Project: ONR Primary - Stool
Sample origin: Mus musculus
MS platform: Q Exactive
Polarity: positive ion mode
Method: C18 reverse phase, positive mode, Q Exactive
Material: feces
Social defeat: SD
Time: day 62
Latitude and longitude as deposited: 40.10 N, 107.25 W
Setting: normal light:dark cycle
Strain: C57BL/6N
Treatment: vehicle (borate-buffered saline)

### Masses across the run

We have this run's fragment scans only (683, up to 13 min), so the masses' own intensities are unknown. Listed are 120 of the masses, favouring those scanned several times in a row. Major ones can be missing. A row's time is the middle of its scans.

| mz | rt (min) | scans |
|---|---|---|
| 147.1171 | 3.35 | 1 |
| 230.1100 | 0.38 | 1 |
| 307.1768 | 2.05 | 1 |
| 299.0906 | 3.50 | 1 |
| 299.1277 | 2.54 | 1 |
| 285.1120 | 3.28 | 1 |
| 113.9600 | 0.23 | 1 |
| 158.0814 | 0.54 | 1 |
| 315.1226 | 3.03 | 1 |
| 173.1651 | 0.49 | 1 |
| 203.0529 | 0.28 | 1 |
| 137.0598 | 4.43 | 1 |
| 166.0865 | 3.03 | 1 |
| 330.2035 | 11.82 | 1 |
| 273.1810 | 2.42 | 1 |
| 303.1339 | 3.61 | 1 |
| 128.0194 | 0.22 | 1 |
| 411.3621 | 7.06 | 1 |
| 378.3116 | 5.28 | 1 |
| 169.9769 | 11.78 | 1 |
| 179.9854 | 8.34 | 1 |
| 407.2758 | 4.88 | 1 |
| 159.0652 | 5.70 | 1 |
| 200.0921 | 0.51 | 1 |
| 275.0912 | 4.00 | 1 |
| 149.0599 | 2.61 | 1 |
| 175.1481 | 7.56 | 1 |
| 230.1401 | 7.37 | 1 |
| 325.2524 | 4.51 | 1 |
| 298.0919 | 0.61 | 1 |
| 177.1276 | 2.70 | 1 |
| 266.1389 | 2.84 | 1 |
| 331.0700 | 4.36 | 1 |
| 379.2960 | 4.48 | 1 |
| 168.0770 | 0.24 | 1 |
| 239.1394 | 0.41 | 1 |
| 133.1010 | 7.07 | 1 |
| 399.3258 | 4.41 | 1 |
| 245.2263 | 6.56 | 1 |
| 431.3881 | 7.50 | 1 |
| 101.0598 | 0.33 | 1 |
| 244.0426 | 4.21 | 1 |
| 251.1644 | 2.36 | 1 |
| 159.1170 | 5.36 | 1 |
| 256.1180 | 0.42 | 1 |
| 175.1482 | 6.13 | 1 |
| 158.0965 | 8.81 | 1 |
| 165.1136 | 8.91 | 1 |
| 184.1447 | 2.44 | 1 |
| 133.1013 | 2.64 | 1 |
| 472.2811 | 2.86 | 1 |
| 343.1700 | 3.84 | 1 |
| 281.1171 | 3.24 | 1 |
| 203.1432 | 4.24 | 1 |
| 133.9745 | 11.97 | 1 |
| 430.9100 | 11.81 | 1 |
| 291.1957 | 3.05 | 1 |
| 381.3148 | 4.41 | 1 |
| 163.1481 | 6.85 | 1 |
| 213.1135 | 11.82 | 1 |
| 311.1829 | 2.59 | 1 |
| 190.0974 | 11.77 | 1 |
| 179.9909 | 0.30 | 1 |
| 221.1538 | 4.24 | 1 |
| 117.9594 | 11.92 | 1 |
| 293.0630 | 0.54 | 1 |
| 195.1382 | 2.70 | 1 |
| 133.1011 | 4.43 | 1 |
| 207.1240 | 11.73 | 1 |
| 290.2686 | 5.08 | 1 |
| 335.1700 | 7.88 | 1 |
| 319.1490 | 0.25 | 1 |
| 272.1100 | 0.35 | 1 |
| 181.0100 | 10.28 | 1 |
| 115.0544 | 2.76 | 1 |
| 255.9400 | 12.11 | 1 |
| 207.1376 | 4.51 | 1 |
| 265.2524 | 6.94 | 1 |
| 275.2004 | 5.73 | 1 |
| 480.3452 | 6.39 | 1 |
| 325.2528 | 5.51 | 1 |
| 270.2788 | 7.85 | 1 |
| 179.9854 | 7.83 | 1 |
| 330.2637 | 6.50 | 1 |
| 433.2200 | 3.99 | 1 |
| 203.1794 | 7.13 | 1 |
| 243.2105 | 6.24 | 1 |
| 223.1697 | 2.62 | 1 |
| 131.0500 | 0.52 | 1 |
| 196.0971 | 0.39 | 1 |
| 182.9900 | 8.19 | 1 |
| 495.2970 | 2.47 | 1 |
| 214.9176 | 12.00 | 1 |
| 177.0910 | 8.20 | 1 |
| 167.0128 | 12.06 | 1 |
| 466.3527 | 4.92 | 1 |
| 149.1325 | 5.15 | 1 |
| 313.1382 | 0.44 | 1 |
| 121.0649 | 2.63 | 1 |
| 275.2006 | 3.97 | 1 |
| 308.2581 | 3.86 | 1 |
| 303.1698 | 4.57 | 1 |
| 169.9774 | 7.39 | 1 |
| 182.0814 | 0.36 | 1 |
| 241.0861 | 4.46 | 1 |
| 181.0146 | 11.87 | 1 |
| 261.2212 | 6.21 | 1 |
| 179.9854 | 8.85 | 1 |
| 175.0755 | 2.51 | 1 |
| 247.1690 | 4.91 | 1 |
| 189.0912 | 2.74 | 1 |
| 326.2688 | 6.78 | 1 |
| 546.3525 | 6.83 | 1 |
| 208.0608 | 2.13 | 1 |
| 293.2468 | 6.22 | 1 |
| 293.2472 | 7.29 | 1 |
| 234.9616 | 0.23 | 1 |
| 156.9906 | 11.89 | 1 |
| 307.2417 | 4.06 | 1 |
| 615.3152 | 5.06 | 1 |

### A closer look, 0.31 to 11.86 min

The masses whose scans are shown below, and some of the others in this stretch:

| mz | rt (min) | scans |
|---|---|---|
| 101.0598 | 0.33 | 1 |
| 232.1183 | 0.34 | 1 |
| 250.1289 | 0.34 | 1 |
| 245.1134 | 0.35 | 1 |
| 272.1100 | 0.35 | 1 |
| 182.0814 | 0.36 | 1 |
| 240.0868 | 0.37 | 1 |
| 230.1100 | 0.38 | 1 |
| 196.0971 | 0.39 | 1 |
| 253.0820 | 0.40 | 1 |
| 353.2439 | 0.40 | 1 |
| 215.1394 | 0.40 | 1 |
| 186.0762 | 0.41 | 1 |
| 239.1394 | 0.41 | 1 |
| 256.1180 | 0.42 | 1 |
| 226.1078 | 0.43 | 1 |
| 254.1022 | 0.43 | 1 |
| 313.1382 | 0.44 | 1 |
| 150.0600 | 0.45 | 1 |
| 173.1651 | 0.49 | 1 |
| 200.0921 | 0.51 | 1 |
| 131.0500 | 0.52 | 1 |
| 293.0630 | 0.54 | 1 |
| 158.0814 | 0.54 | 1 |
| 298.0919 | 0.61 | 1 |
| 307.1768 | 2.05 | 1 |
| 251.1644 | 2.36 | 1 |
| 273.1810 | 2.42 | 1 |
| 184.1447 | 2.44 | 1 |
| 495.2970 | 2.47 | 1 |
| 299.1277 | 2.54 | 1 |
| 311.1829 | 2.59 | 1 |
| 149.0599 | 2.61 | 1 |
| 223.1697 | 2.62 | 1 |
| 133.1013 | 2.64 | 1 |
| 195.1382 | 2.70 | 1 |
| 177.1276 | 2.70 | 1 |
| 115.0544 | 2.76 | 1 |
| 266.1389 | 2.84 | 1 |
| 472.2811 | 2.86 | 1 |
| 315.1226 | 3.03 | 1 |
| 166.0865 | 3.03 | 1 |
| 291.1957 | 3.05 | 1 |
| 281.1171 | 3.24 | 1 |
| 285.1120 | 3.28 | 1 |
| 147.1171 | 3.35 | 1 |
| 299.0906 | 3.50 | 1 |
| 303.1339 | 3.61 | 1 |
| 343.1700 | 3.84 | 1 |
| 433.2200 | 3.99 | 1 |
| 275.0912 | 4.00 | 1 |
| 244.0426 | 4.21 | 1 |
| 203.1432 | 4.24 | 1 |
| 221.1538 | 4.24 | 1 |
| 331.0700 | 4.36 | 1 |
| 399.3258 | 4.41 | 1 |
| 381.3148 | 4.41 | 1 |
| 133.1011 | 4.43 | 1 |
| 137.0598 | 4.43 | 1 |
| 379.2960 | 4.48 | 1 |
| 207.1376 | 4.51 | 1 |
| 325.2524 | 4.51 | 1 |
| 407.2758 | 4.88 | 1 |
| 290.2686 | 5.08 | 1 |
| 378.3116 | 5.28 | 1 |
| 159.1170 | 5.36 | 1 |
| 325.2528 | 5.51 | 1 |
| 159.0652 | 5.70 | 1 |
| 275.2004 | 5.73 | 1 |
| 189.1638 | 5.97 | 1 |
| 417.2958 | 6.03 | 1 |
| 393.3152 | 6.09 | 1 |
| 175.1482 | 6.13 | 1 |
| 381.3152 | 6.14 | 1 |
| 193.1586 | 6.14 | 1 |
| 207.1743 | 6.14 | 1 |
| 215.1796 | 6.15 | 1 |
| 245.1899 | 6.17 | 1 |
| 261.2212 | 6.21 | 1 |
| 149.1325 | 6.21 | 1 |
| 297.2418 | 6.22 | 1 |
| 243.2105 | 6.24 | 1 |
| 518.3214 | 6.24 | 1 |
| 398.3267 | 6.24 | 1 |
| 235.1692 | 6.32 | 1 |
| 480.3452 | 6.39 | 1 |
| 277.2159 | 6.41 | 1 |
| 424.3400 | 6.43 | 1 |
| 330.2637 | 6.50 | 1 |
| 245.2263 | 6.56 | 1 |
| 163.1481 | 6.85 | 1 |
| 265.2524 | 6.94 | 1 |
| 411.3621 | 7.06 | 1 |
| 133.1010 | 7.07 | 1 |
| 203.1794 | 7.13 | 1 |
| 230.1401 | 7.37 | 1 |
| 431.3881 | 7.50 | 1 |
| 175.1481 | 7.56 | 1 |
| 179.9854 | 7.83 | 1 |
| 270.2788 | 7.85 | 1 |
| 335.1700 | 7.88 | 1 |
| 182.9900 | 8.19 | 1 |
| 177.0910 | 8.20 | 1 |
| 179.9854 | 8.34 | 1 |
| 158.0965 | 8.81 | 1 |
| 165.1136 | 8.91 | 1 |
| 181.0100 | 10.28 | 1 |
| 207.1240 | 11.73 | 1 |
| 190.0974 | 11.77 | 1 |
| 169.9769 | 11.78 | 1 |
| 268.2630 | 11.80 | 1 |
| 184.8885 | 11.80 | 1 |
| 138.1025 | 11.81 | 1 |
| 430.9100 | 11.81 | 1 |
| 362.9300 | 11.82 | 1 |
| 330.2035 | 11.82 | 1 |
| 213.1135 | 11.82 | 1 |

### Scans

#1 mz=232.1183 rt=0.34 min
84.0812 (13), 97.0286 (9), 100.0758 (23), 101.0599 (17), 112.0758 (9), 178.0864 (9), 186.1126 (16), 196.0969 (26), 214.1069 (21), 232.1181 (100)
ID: The ion is C10H18NO5+. (p = 0.99).
Fragment ions:
- 84.0812: C5H10N+
- 97.0286: C5H5O2+
- 100.0758: C5H10NO+
- 101.0599: C5H9O2+
- 112.0758: C6H10NO+
- 178.0864: C10H12NO2+ (loss of 3 H2O)
- 186.1126: C9H16NO3+ (loss of CH2O2)
- 196.0969: C10H14NO3+ (loss of 2 H2O)
- 214.1069: C10H16NO4+ (loss of H2O)
- 232.1181: C10H18NO5+ (precursor)

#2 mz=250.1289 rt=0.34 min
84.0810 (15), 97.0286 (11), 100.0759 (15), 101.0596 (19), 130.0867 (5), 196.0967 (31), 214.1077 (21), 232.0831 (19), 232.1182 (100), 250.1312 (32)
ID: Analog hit: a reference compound | CC(CO)NC(C=O)C(O)C(O)C(O)CO | [M+H]+ | delta +12.0000 | +C. Likely C10H19NO6, observed as [M+H]+. The formula is firmer than the structure.
Fragment ions:
- 84.0810: C5H10N+
- 97.0286: C5H5O2+
- 100.0759: C5H10NO+
- 130.0867: C6H12NO2+
- 196.0967: C10H14NO3+ (loss of 3 H2O)
- 214.1077: C10H16NO4+ (loss of 2 H2O)
- 232.1182: C10H18NO5+ (loss of H2O)
- 250.1312: C10H20NO6+ (precursor)

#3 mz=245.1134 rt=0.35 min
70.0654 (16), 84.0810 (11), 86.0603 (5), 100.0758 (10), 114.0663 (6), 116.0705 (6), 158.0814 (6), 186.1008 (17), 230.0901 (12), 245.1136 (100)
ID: C10H17N2O5+; most likely C10H16N2O5 as [M+H]+. No structure assigned. (p = 0.94). Class: Carboxylic acids and derivatives.
Fragment ions:
- 70.0654: C4H8N+
- 84.0810: C5H10N+
- 86.0603: C4H8NO+
- 100.0758: C5H10NO+
- 116.0705: C5H10NO2+
- 158.0814: C7H12NO3+ (loss of C3H5NO2)
- 230.0901: C9H14N2O5+•
- 245.1136: C10H17N2O5+ (precursor)
Chance of each structure for C10H16N2O5 [M+H]+:
- Palythine, COC1=C(N)CC(O)(CO)CC1=NCC(=O)O, p=0.13
- Prolylglutamic acid, O=C(O)CCC(NC(=O)C1CCCN1)C(=O)O, p=0.07
- other, p=0.80

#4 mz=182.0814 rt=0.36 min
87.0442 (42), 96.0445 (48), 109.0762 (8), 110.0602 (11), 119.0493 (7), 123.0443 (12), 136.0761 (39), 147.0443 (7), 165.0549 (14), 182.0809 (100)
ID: The ion is C9H12NO3+. (p = 1.00).
Fragment ions:
- 87.0442: C4H7O2+ (loss of C5H5NO)
- 96.0445: C5H6NO+ (loss of C4H6O2)
- 110.0602: C6H8NO+ (loss of C3H4O2)
- 119.0493: C8H7O+ (loss of CH5NO2)
- 123.0443: C7H7O2+ (loss of C2H5NO)
- 136.0761: C8H10NO+ (loss of CH2O2)
- 147.0443: C9H7O2+ (loss of H2O + NH3)
- 165.0549: C9H9O3+ (loss of NH3)
- 182.0809: C9H12NO3+ (precursor)

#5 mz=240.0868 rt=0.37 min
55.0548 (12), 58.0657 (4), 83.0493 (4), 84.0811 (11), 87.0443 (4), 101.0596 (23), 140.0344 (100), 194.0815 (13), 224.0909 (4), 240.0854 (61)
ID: C11H14NO5+; most likely C11H13NO5 as [M+H]+. No structure assigned. (p = 0.97). Class: Pyridines and derivatives.
Fragment ions:
- 55.0548: C4H7+
- 84.0811: C5H10N+
- 101.0596: C5H9O2+
- 140.0344: C6H6NO3+
- 194.0815: C10H12NO3+ (loss of CH2O2)
- 240.0854: C11H14NO5+ (precursor)

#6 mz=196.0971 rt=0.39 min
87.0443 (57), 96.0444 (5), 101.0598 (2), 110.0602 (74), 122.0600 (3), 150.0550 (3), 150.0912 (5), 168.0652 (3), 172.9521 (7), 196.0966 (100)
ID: The ion is C10H14NO3+. (p = 0.99).
Fragment ions:
- 87.0443: C4H7O2+
- 96.0444: C5H6NO+
- 110.0602: C6H8NO+ (loss of C4H6O2)
- 150.0550: C8H8NO2+ (loss of C2H6O)
- 150.0912: C9H12NO+ (loss of CH2O2)
- 196.0966: C10H14NO3+ (precursor)

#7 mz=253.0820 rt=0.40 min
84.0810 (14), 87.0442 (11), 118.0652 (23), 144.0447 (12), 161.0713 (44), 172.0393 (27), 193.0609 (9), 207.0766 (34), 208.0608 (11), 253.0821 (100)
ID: C11H13N2O5+; most likely C11H12N2O5 as [M+H]+. No structure assigned. (p = 0.82).
Fragment ions:
- 84.0810: C5H10N+
- 87.0442: C4H7O2+
- 118.0652: C8H8N+
- 144.0447: C9H6NO+
- 161.0713: C9H9N2O+ (loss of C2H4O4)
- 172.0393: C10H6NO2+
- 193.0609: C9H9N2O3+ (loss of C2H4O2)
- 207.0766: C10H11N2O3+ (loss of CH2O2)
- 208.0608: C10H10NO4+ (loss of CH3NO)
- 253.0821: C11H13N2O5+ (precursor)
Chance of each structure for C11H12N2O5 [M+H]+:
- 2-[(2-aminobenzoyl)amino]butanedioic acid, Nc1ccccc1C(=O)NC(CC(=O)O)C(=O)O, p=0.10
- other, p=0.90

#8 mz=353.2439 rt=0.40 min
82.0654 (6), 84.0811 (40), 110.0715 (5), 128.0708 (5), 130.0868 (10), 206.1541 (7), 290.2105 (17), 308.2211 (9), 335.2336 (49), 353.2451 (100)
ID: The ion is C19H33N2O4+. (p = 0.99). Class: Carboxylic acids and derivatives.
Fragment ions:
- 82.0654: C5H8N+
- 84.0811: C5H10N+
- 128.0708: C6H10NO2+
- 130.0868: C6H12NO2+
- 206.1541: C13H20NO+
- 290.2105: C18H28NO2+ (loss of CH5NO2)
- 308.2211: C18H30NO3+ (loss of CH3NO)
- 335.2336: C19H31N2O3+ (loss of H2O)
- 353.2451: C19H33N2O4+ (precursor)
Chance of each structure for C19H32N2O4 [M+H]+:
- CC(C)CC(=NCCCCC(N)C(=O)O)C1=C(O)CC(C)(C)CC1=O, p=0.35
- other, p=0.65

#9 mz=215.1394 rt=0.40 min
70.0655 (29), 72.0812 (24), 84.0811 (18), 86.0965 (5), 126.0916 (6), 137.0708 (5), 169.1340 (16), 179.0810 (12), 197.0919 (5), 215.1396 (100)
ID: C10H19N2O3+; most likely C10H18N2O3 as [M+H]+. No structure assigned. (p = 0.88). Class: Carboxylic acids and derivatives.
Fragment ions:
- 70.0655: C4H8N+
- 72.0812: C4H10N+
- 84.0811: C5H10N+
- 86.0965: C5H12N+
- 126.0916: C7H12NO+ (loss of C3H7NO2)
- 137.0708: C7H9N2O+
- 169.1340: C9H17N2O+ (loss of CH2O2)
- 215.1396: C10H19N2O3+ (precursor)
Chance of each structure for C10H18N2O3 [M+H]+:
- 1-[2-(propylamino)acetyl]pyrrolidine-2-carboxylic acid, CCCNCC(=O)N1CCCC1C(=O)O, p=0.06
- Valylproline, CC(C)C(N)C(=O)N1CCCC1C(=O)O, p=0.05
- 1-[2-(propan-2-ylamino)acetyl]pyrrolidine-2-carboxylic acid, CC(C)NCC(=O)N1CCCC1C(=O)O, p=0.04
- other, p=0.85

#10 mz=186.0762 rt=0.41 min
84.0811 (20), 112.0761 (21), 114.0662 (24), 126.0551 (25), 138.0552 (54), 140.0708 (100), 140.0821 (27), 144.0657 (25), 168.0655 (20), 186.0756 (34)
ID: The ion is C8H12NO4+. (p = 1.00).
Fragment ions:
- 84.0811: C5H10N+
- 112.0761: C6H10NO+ (loss of C2H2O3)
- 126.0551: C6H8NO2+ (loss of C2H4O2)
- 138.0552: C7H8NO2+ (loss of CH4O2)
- 140.0708: C7H10NO2+ (loss of CH2O2)
- 144.0657: C6H10NO3+ (loss of C2H2O)
- 168.0655: C8H10NO3+ (loss of H2O)
- 186.0756: C8H12NO4+ (precursor)
Chance of each structure:
- N-acetylglucosamine, CC(=O)NC1C(O)OC(CO)C(O)C1O as [M+H-2H2O]+, p=0.27
- CC(=O)NC1=CC(O)C(CO)OC1O as [M+H-H2O]+, p=0.07
- CC(=O)NC1C2OCC(O2)C(O)C1O as [M+H-H2O]+, p=0.06
- N-Acetyl-D-Mannosamine, CC(=O)NC(C=O)C(O)C(O)C(O)CO as [M+H-2H2O]+, p=0.05
- CC(=O)NC1C(O)OC2COC1C2O as [M+H-H2O]+, p=0.03
- other, p=0.52

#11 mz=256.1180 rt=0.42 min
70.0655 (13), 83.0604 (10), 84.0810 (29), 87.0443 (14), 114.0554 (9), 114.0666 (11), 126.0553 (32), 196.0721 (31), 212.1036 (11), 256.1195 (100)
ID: The ion is C12H18NO5+. A better scan would help confirm this.

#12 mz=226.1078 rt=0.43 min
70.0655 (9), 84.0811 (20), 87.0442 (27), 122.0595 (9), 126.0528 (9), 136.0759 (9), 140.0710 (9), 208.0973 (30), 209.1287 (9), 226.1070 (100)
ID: Best ion formula, uncertain: C11H16NO4+. (p = 0.79).
Fragment ions:
- 70.0655: C4H8N+
- 84.0811: C5H10N+
- 87.0442: C4H7O2+
- 122.0595: C7H8NO+
- 136.0759: C8H10NO+ (loss of C3H6O3)
- 140.0710: C7H10NO2+ (loss of C4H6O2)
- 208.0973: C11H14NO3+ (loss of H2O)
- 226.1070: C11H16NO4+ (precursor)

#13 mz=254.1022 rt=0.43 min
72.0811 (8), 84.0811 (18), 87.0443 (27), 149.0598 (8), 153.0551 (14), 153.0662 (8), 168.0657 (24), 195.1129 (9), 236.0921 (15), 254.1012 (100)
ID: The ion is C12H16NO5+. (p = 0.98).
Fragment ions:
- 72.0811: C4H10N+
- 84.0811: C5H10N+
- 87.0443: C4H7O2+
- 149.0598: C9H9O2+
- 153.0551: C8H9O3+
- 168.0657: C8H10NO3+ (loss of C4H6O2)
- 236.0921: C12H14NO4+ (loss of H2O)
- 254.1012: C12H16NO5+ (precursor)

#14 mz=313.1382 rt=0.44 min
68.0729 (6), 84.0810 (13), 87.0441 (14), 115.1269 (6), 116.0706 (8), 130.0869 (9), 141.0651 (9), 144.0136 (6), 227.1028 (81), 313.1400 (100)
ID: By mass alone: 130.0869 C6H12NO2+, 116.0706 C5H10NO2+, 87.0441 C4H7O2+, 84.0810 C5H10N+.

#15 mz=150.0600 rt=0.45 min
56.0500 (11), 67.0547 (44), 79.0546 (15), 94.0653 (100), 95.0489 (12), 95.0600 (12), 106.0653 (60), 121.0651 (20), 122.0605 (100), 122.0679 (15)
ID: By mass alone: 56.0500 C3H6N+.

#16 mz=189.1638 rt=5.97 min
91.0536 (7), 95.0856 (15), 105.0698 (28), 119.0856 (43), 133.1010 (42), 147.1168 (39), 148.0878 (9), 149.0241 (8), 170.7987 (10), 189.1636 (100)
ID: The ion is C14H21+. (p = 1.00).
Fragment ions:
- 91.0536: C7H7+ (loss of C7H14)
- 95.0856: C7H11+ (loss of C7H10)
- 105.0698: C8H9+ (loss of C6H12)
- 119.0856: C9H11+ (loss of C5H10)
- 133.1010: C10H13+ (loss of C4H8)
- 147.1168: C11H15+ (loss of C3H6)
- 189.1636: C14H21+ (precursor)
Chance of each structure for C14H22O [M+H-H2O]+:
- C=C(C)C1CCC2(C)CCC(O)C=C2C1, p=0.09
- CC1=CC2(C=CC(C)O2)C(C(C)C)CC1, p=0.03
- 7,7-dimethyl-6-methylidenetricyclo[6.2.1.01,5]undecan-3-ol, C=C1C2CC(O)CC23CCC(C3)C1(C)C, p=0.03
- other, p=0.85

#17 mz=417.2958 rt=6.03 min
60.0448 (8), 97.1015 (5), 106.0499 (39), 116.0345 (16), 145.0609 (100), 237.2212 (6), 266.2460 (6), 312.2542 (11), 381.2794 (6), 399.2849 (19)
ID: C21H41N2O6+; most likely C21H40N2O6 as [M+H]+. No structure assigned. (p = 0.97). Class: Carboxylic acids and derivatives.
Fragment ions:
- 60.0448: C2H6NO+
- 97.1015: C7H13+
- 106.0499: C3H8NO3+
- 116.0345: C4H6NO3+
- 145.0609: C5H9N2O3+
- 237.2212: C16H29O+
- 312.2542: C18H34NO3+
- 399.2849: C21H39N2O5+ (loss of H2O)
Chance of each structure for C21H40N2O6 [M+H]+:
- CCCCCCCCCCCCCC(O)CC(=O)NCC(=O)NC(CO)C(=O)O (in silico), p=0.15
- CC(C)CCCCCCCCCCC(O)CC(=O)NCC(=O)NC(CO)C(=O)O (in silico), p=0.06
- other, p=0.79

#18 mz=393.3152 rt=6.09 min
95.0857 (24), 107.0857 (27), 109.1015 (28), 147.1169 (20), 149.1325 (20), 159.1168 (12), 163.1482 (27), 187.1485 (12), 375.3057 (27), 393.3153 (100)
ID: The ion is C28H41O+. (p = 0.90).
Fragment ions:
- 95.0857: C7H11+
- 107.0857: C8H11+
- 109.1015: C8H13+
- 147.1169: C11H15+
- 149.1325: C11H17+
- 159.1168: C12H15+
- 163.1482: C12H19+
- 187.1485: C14H19+
- 375.3057: C28H39+ (loss of H2O)
- 393.3153: C28H41O+ (precursor)

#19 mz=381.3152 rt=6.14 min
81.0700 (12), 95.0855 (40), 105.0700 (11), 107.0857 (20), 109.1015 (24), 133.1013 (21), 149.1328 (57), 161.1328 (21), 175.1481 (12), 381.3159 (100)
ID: The ion is C27H41O+. (p = 0.99).
Fragment ions:
- 81.0700: C6H9+
- 95.0855: C7H11+
- 105.0700: C8H9+
- 107.0857: C8H11+
- 109.1015: C8H13+
- 133.1013: C10H13+
- 149.1328: C11H17+
- 161.1328: C12H17+
- 175.1481: C13H19+
- 381.3159: C27H41O+ (precursor)

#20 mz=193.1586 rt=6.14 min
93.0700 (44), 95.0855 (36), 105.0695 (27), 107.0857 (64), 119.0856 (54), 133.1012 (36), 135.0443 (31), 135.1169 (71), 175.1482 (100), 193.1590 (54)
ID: The ion is C13H21O+. (p = 1.00). Class: Prenol lipids.
Fragment ions:
- 93.0700: C7H9+
- 95.0855: C7H11+ (loss of C6H10O)
- 105.0695: C8H9+ (loss of C5H12O)
- 107.0857: C8H11+ (loss of C5H10O)
- 119.0856: C9H11+ (loss of C4H10O)
- 133.1012: C10H13+ (loss of C3H8O)
- 135.1169: C10H15+ (loss of C3H6O)
- 175.1482: C13H19+ (loss of H2O)
- 193.1590: C13H21O+ (precursor)
Chance of each structure:
- Ionone, CC(=O)C=CC1C(C)=CCCC1(C)C as [M+H]+, p=0.10
- 4-(6,6-dimethyl-2-bicyclo[3.1.1]hept-2-enyl)butan-2-one, CC(=O)CCC1=CCC2CC1C2(C)C as [M+H]+, p=0.03
- C=C1CCC(O)C(C)(C)C1CCC(C)=O as [M+H-H2O]+, p=0.03
- other, p=0.84

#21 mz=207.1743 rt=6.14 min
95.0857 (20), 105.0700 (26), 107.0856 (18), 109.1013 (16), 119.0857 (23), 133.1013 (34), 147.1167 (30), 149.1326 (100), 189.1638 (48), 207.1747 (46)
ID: The ion is C14H23O+. (p = 1.00).
Fragment ions:
- 95.0857: C7H11+
- 105.0700: C8H9+
- 107.0856: C8H11+
- 109.1013: C8H13+ (loss of C6H10O)
- 119.0857: C9H11+ (loss of C5H12O)
- 133.1013: C10H13+ (loss of C4H10O)
- 147.1167: C11H15+ (loss of C3H8O)
- 149.1326: C11H17+ (loss of C3H6O)
- 189.1638: C14H21+ (loss of H2O)
- 207.1747: C14H23O+ (precursor)
Chance of each structure for C14H22O [M+H]+:
- alpha-Irone, CC(=O)C=CC1C(C)=CCC(C)C1(C)C, p=0.10
- other, p=0.90

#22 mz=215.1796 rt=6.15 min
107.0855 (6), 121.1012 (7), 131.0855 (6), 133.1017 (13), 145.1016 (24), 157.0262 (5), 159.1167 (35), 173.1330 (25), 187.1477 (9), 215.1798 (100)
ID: The ion is C16H23+. (p = 1.00).
Fragment ions:
- 107.0855: C8H11+
- 121.1012: C9H13+ (loss of C7H10)
- 131.0855: C10H11+ (loss of C6H12)
- 133.1017: C10H13+ (loss of C6H10)
- 145.1016: C11H13+ (loss of C5H10)
- 159.1167: C12H15+ (loss of C4H8)
- 173.1330: C13H17+ (loss of C3H6)
- 187.1477: C14H19+ (loss of C2H4)
- 215.1798: C16H23+ (precursor)

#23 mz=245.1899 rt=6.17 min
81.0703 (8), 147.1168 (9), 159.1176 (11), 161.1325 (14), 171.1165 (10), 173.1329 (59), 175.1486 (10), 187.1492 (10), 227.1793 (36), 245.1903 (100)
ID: The ion is C17H25O+. (p = 0.98).
Fragment ions:
- 81.0703: C6H9+
- 147.1168: C11H15+ (loss of C6H10O)
- 159.1176: C12H15+ (loss of C5H10O)
- 161.1325: C12H17+ (loss of C5H8O)
- 171.1165: C13H15+ (loss of C4H10O)
- 173.1329: C13H17+ (loss of C4H8O)
- 175.1486: C13H19+ (loss of C4H6O)
- 187.1492: C14H19+ (loss of C3H6O)
- 227.1793: C17H23+ (loss of H2O)
- 245.1903: C17H25O+ (precursor)

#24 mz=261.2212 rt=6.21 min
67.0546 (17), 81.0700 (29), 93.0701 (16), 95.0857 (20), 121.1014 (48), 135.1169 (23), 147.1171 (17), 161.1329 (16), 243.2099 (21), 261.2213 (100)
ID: The ion is C18H29O+. (p = 1.00).
Fragment ions:
- 67.0546: C5H7+
- 81.0700: C6H9+
- 93.0701: C7H9+
- 95.0857: C7H11+
- 121.1014: C9H13+
- 135.1169: C10H15+
- 147.1171: C11H15+
- 161.1329: C12H17+
- 243.2099: C18H27+ (loss of H2O)
- 261.2213: C18H29O+ (precursor)

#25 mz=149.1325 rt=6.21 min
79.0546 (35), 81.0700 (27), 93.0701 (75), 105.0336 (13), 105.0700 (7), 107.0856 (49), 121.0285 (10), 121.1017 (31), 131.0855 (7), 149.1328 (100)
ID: The ion is C11H17+. (p = 1.00).
Fragment ions:
- 79.0546: C6H7+ (loss of C5H10)
- 81.0700: C6H9+ (loss of C5H8)
- 93.0701: C7H9+ (loss of C4H8)
- 105.0700: C8H9+ (loss of C3H8)
- 107.0856: C8H11+ (loss of C3H6)
- 121.1017: C9H13+ (loss of C2H4)
- 149.1328: C11H17+ (precursor)

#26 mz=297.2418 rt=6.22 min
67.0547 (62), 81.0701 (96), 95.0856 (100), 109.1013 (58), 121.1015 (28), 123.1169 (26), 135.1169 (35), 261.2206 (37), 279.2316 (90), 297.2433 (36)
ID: The ion is C18H33O3+. (p = 1.00).
Fragment ions:
- 67.0547: C5H7+
- 81.0701: C6H9+
- 95.0856: C7H11+
- 109.1013: C8H13+
- 121.1015: C9H13+
- 123.1169: C9H15+
- 135.1169: C10H15+
- 261.2206: C18H29O+ (loss of 2 H2O)
- 279.2316: C18H31O2+ (loss of H2O)
- 297.2433: C18H33O3+ (precursor)

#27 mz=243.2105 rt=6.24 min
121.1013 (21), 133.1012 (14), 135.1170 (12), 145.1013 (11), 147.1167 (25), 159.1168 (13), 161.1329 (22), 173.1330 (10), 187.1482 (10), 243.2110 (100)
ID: The ion is C18H27+. (p = 1.00).
Fragment ions:
- 121.1013: C9H13+
- 133.1012: C10H13+
- 135.1170: C10H15+
- 145.1013: C11H13+ (loss of C7H14)
- 147.1167: C11H15+ (loss of C7H12)
- 159.1168: C12H15+ (loss of C6H12)
- 161.1329: C12H17+ (loss of C6H10)
- 173.1330: C13H17+ (loss of C5H10)
- 187.1482: C14H19+ (loss of C4H8)
- 243.2110: C18H27+ (precursor)

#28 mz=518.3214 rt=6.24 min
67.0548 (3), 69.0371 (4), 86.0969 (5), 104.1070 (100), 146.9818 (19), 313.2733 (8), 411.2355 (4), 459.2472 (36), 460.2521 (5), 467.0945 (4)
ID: LPC 16:0, C24H50NO7P, [M+Na]+ (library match). Belongs to lysophosphatidylcholine.
Fragment ions:
- 86.0969: C5H12N+
- 104.1070: C5H14NO+
- 146.9818: C2H5NaO4P+
- 313.2733: C19H37O3+
- 459.2472: C21H41NaO7P+ (loss of C3H9N)

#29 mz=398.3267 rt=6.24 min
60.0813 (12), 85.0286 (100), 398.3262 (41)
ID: The ion is C23H44NO4+. (p = 1.00). Class: Fatty Acyls.
Fragment ions:
- 60.0813: C3H10N+
- 85.0286: C4H5O2+
- 398.3262: C23H44NO4+ (precursor)

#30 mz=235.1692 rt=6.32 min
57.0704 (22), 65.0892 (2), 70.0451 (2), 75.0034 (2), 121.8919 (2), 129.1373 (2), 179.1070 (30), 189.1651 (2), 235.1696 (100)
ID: C15H23O2+; most likely C15H22O2 as [M+H]+. No structure assigned. (p = 0.95).
Fragment ions:
- 57.0704: C4H9+
- 179.1070: C11H15O2+ (loss of C4H8)
- 235.1696: C15H23O2+ (precursor)
Chance of each structure for C15H22O2 [M+H]+:
- 3,5-Ditert-butyl-4-hydroxybenzaldehyde, CC(C)(C)c1cc(C=O)cc(C(C)(C)C)c1O, p=0.46
- 3,5-Di-tert-butylsalicylaldehyde, CC(C)(C)c1cc(C=O)c(O)c(C(C)(C)C)c1, p=0.08
- 1-(4-butoxyphenyl)pentan-1-one, CCCCOc1ccc(C(=O)CCCC)cc1, p=0.04
- other, p=0.42

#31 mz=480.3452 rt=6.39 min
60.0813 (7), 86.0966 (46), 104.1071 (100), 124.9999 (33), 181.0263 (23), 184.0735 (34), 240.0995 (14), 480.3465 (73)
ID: The ion is C24H51NO6P+. (p = 1.00). Class: Glycerophospholipids.
Fragment ions:
- 60.0813: C3H10N+
- 86.0966: C5H12N+
- 104.1071: C5H14NO+
- 124.9999: C2H6O4P+
- 181.0263: C5H10O5P+
- 184.0735: C5H15NO4P+
- 240.0995: C8H19NO5P+
- 480.3465: C24H51NO6P+ (precursor)

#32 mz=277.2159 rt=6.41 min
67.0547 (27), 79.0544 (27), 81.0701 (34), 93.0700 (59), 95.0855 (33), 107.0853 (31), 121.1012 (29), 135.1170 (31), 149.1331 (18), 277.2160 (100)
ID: The ion is C18H29O2+. (p = 1.00).
Fragment ions:
- 67.0547: C5H7+
- 79.0544: C6H7+
- 81.0701: C6H9+
- 93.0700: C7H9+
- 95.0855: C7H11+
- 107.0853: C8H11+
- 121.1012: C9H13+
- 135.1170: C10H15+
- 149.1331: C11H17+
- 277.2160: C18H29O2+ (precursor)

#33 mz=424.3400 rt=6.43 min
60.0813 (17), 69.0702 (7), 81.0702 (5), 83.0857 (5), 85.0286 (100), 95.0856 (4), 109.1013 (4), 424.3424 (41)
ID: The ion is C25H46NO4+. (p = 1.00). Class: Fatty Acyls.
Fragment ions:
- 60.0813: C3H10N+
- 69.0702: C5H9+
- 81.0702: C6H9+
- 83.0857: C6H11+
- 85.0286: C4H5O2+
- 424.3424: C25H46NO4+ (precursor)

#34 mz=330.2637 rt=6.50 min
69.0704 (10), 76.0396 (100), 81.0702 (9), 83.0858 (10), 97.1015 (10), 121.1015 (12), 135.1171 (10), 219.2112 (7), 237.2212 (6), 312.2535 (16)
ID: [M+H]+, C18H35NO4, CCCCCCCCCCCCCC(O)CC(=O)NCC(=O)O, 3-hydroxyhexadecanoyl glycine [level 2] Chain isomers are possible. Compound class: Organic acids and derivatives > Carboxylic acids and derivatives.
Fragment ions:
- 69.0704: C5H9+
- 76.0396: C2H6NO2+
- 81.0702: C6H9+
- 83.0858: C6H11+
- 97.1015: C7H13+
- 121.1015: C9H13+
- 135.1171: C10H15+
- 219.2112: C16H27+
- 237.2212: C16H29O+ (loss of C2H7NO3)
- 312.2535: C18H34NO3+ (loss of H2O)

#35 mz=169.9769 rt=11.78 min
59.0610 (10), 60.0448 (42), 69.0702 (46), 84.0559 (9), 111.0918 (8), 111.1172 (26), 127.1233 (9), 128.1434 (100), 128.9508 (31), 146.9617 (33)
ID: Reads as iron adduct ion (FeC4H6N2O2+). A better scan would help confirm this. (p = 0.87)

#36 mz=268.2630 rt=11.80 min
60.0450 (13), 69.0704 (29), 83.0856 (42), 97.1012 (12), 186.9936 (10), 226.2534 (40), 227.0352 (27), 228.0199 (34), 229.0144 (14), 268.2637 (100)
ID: Best ion formula, uncertain: C17H34NO+. (p = 0.63).
Fragment ions:
- 60.0450: C2H6NO+
- 69.0704: C5H9+
- 83.0856: C6H11+
- 97.1012: C7H13+
- 226.2534: C15H32N+ (loss of C2H2O)
- 268.2637: C17H34NO+ (precursor)

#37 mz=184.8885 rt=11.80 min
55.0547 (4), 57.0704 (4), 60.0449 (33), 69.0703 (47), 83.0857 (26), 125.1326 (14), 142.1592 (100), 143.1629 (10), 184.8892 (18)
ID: Likely inorganic or metal-containing ion. A better scan would help confirm this. (p = 0.75)

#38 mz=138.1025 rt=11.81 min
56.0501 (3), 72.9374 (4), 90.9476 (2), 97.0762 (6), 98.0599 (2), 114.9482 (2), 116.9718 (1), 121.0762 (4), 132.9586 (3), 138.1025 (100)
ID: The ion is C7H12N3+.

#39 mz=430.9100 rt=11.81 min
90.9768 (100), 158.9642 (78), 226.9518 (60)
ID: Likely salt cluster ion. (p = 0.80)

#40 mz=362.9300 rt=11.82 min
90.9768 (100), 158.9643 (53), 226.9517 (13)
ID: Likely salt cluster ion. (p = 0.97)

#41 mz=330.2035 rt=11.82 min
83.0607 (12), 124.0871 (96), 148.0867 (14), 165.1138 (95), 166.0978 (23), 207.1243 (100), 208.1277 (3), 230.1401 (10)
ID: Best ion formula, uncertain: C16H24N7O+. This ion alone may not settle the call. (p = 0.53).
Fragment ions:
- 83.0607: C4H7N2+
- 124.0871: C6H10N3+
- 148.0867: C8H10N3+
- 165.1138: C8H13N4+
- 166.0978: C8H12N3O+
- 207.1243: C10H15N4O+
- 230.1401: C12H16N5+

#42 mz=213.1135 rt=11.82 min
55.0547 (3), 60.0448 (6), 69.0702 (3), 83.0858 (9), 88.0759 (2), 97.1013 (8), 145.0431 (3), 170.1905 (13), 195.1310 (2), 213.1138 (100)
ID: Best ion formula, uncertain: C12H13N4+. This ion alone may not settle the call.

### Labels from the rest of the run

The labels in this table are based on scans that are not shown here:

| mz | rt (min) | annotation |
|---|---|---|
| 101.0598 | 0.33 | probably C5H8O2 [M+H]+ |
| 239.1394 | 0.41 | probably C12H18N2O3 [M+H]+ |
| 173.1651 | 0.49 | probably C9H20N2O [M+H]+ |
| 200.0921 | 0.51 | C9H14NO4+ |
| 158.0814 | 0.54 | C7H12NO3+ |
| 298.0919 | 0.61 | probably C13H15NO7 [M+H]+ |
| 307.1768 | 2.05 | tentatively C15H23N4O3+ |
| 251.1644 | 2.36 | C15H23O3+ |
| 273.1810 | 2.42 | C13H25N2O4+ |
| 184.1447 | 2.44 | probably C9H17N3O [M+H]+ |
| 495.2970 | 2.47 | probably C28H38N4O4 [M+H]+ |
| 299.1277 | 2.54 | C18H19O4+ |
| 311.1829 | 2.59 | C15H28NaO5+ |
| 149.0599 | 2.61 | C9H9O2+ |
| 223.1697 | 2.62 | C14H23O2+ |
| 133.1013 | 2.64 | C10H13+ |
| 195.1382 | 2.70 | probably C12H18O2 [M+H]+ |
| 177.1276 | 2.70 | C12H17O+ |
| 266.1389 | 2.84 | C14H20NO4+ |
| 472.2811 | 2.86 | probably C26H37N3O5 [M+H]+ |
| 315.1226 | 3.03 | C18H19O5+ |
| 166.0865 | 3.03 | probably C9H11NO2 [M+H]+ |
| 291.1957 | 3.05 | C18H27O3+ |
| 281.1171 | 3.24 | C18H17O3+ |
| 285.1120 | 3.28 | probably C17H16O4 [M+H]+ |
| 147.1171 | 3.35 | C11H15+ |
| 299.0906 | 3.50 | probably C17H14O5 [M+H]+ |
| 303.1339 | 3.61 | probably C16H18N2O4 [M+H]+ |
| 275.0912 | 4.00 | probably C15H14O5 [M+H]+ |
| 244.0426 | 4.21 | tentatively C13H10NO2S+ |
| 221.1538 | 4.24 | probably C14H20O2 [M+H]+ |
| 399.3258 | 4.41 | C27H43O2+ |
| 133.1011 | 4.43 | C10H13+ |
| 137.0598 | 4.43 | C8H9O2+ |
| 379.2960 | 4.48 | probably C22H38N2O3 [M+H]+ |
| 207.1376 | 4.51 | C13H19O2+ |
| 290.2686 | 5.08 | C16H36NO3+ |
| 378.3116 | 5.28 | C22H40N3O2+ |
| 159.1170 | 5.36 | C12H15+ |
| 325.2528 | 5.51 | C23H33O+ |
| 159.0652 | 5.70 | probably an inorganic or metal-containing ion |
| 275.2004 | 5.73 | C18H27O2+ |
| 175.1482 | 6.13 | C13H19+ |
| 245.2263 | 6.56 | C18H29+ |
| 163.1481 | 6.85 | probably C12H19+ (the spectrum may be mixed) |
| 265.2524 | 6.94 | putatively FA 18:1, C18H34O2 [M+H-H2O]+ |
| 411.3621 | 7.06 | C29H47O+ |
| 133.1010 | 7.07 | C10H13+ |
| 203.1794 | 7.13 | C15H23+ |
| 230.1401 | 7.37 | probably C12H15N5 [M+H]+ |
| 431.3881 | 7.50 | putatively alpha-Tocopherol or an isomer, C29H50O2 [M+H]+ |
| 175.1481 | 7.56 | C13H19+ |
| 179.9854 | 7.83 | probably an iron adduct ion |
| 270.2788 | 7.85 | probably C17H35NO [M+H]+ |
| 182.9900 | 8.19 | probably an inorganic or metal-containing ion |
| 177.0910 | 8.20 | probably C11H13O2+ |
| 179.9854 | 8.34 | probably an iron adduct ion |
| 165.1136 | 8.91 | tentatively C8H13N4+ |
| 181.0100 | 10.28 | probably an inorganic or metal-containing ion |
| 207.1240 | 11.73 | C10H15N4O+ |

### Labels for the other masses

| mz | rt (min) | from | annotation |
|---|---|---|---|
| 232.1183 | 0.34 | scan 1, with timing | probably [M+H-H2O]+ of the molecule that gives 250.1289 (C10H19NO6) |
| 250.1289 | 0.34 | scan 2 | probably C10H19NO6 [M+H]+ |
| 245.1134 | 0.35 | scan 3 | probably C10H16N2O5 [M+H]+ |
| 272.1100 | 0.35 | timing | probably [M+Na]+ of the molecule that gives 250.1289 (C10H19NO6) |
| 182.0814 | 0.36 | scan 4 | C9H12NO3+ |
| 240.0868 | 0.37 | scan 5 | probably C11H13NO5 [M+H]+ |
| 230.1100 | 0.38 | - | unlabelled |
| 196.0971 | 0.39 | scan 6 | C10H14NO3+ |
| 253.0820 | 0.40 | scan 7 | probably C11H12N2O5 [M+H]+ |
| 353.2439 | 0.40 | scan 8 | C19H33N2O4+ |
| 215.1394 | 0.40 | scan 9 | probably C10H18N2O3 [M+H]+ |
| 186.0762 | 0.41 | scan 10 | C8H12NO4+ |
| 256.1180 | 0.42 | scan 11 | probably C12H18NO5+ |
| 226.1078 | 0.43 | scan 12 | tentatively C11H16NO4+ |
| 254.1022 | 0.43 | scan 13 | C12H16NO5+ |
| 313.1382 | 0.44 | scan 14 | unlabelled |
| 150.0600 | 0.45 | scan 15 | unlabelled |
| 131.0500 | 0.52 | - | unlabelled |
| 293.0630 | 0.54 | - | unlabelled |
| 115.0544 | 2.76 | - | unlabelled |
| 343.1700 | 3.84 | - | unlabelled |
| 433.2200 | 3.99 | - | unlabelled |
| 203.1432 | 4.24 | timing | probably [M+H-H2O]+ of the molecule that gives 221.1538 (C14H20O2) |
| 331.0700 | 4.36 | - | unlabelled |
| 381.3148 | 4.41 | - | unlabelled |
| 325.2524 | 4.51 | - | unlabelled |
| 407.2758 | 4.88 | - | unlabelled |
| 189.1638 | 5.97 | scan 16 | C14H21+ |
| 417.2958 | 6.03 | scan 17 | probably C21H40N2O6 [M+H]+ |
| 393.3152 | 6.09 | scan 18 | C28H41O+ |
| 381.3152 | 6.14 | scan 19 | C27H41O+ |
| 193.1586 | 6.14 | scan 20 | C13H21O+ |
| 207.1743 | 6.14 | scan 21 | C14H23O+ |
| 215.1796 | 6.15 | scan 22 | C16H23+ |
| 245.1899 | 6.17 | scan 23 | C17H25O+ |
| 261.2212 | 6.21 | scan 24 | C18H29O+ |
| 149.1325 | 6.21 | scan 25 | C11H17+ |
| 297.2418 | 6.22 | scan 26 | C18H33O3+ |
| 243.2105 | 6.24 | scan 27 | C18H27+ |
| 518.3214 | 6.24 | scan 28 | putatively LPC 16:0, C24H50NO7P [M+Na]+ |
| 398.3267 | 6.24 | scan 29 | C23H44NO4+ |
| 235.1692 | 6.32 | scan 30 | probably C15H22O2 [M+H]+ |
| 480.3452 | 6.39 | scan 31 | C24H51NO6P+ |
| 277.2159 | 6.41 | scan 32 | C18H29O2+ |
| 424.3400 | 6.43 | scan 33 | C25H46NO4+ |
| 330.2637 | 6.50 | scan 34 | putatively 3-hydroxyhexadecanoyl glycine or an isomer, C18H35NO4 [M+H]+ |
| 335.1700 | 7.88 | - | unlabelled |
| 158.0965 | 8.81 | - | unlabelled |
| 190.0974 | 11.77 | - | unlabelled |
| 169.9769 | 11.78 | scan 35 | probably an iron adduct ion |
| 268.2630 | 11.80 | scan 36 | tentatively C17H34NO+ |
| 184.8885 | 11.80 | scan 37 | probably an inorganic or metal-containing ion |
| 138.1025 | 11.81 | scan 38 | probably C7H12N3+ |
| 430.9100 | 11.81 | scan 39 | probably a salt cluster ion |
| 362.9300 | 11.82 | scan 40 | probably a salt cluster ion |
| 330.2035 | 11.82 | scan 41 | tentatively C16H24N7O+ |
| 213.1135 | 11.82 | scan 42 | tentatively C12H13N4+ |

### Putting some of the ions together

- At 0.34 min, 3 masses probably come from one molecule, C10H19NO6: 250.1289 [M+H]+, 272.1100 [M+Na]+ and 232.1183 [M+H-H2O]+.
- At 4.24 min, 2 masses probably come from one molecule, C14H20O2: 221.1538 [M+H]+ and 203.1432 [M+H-H2O]+.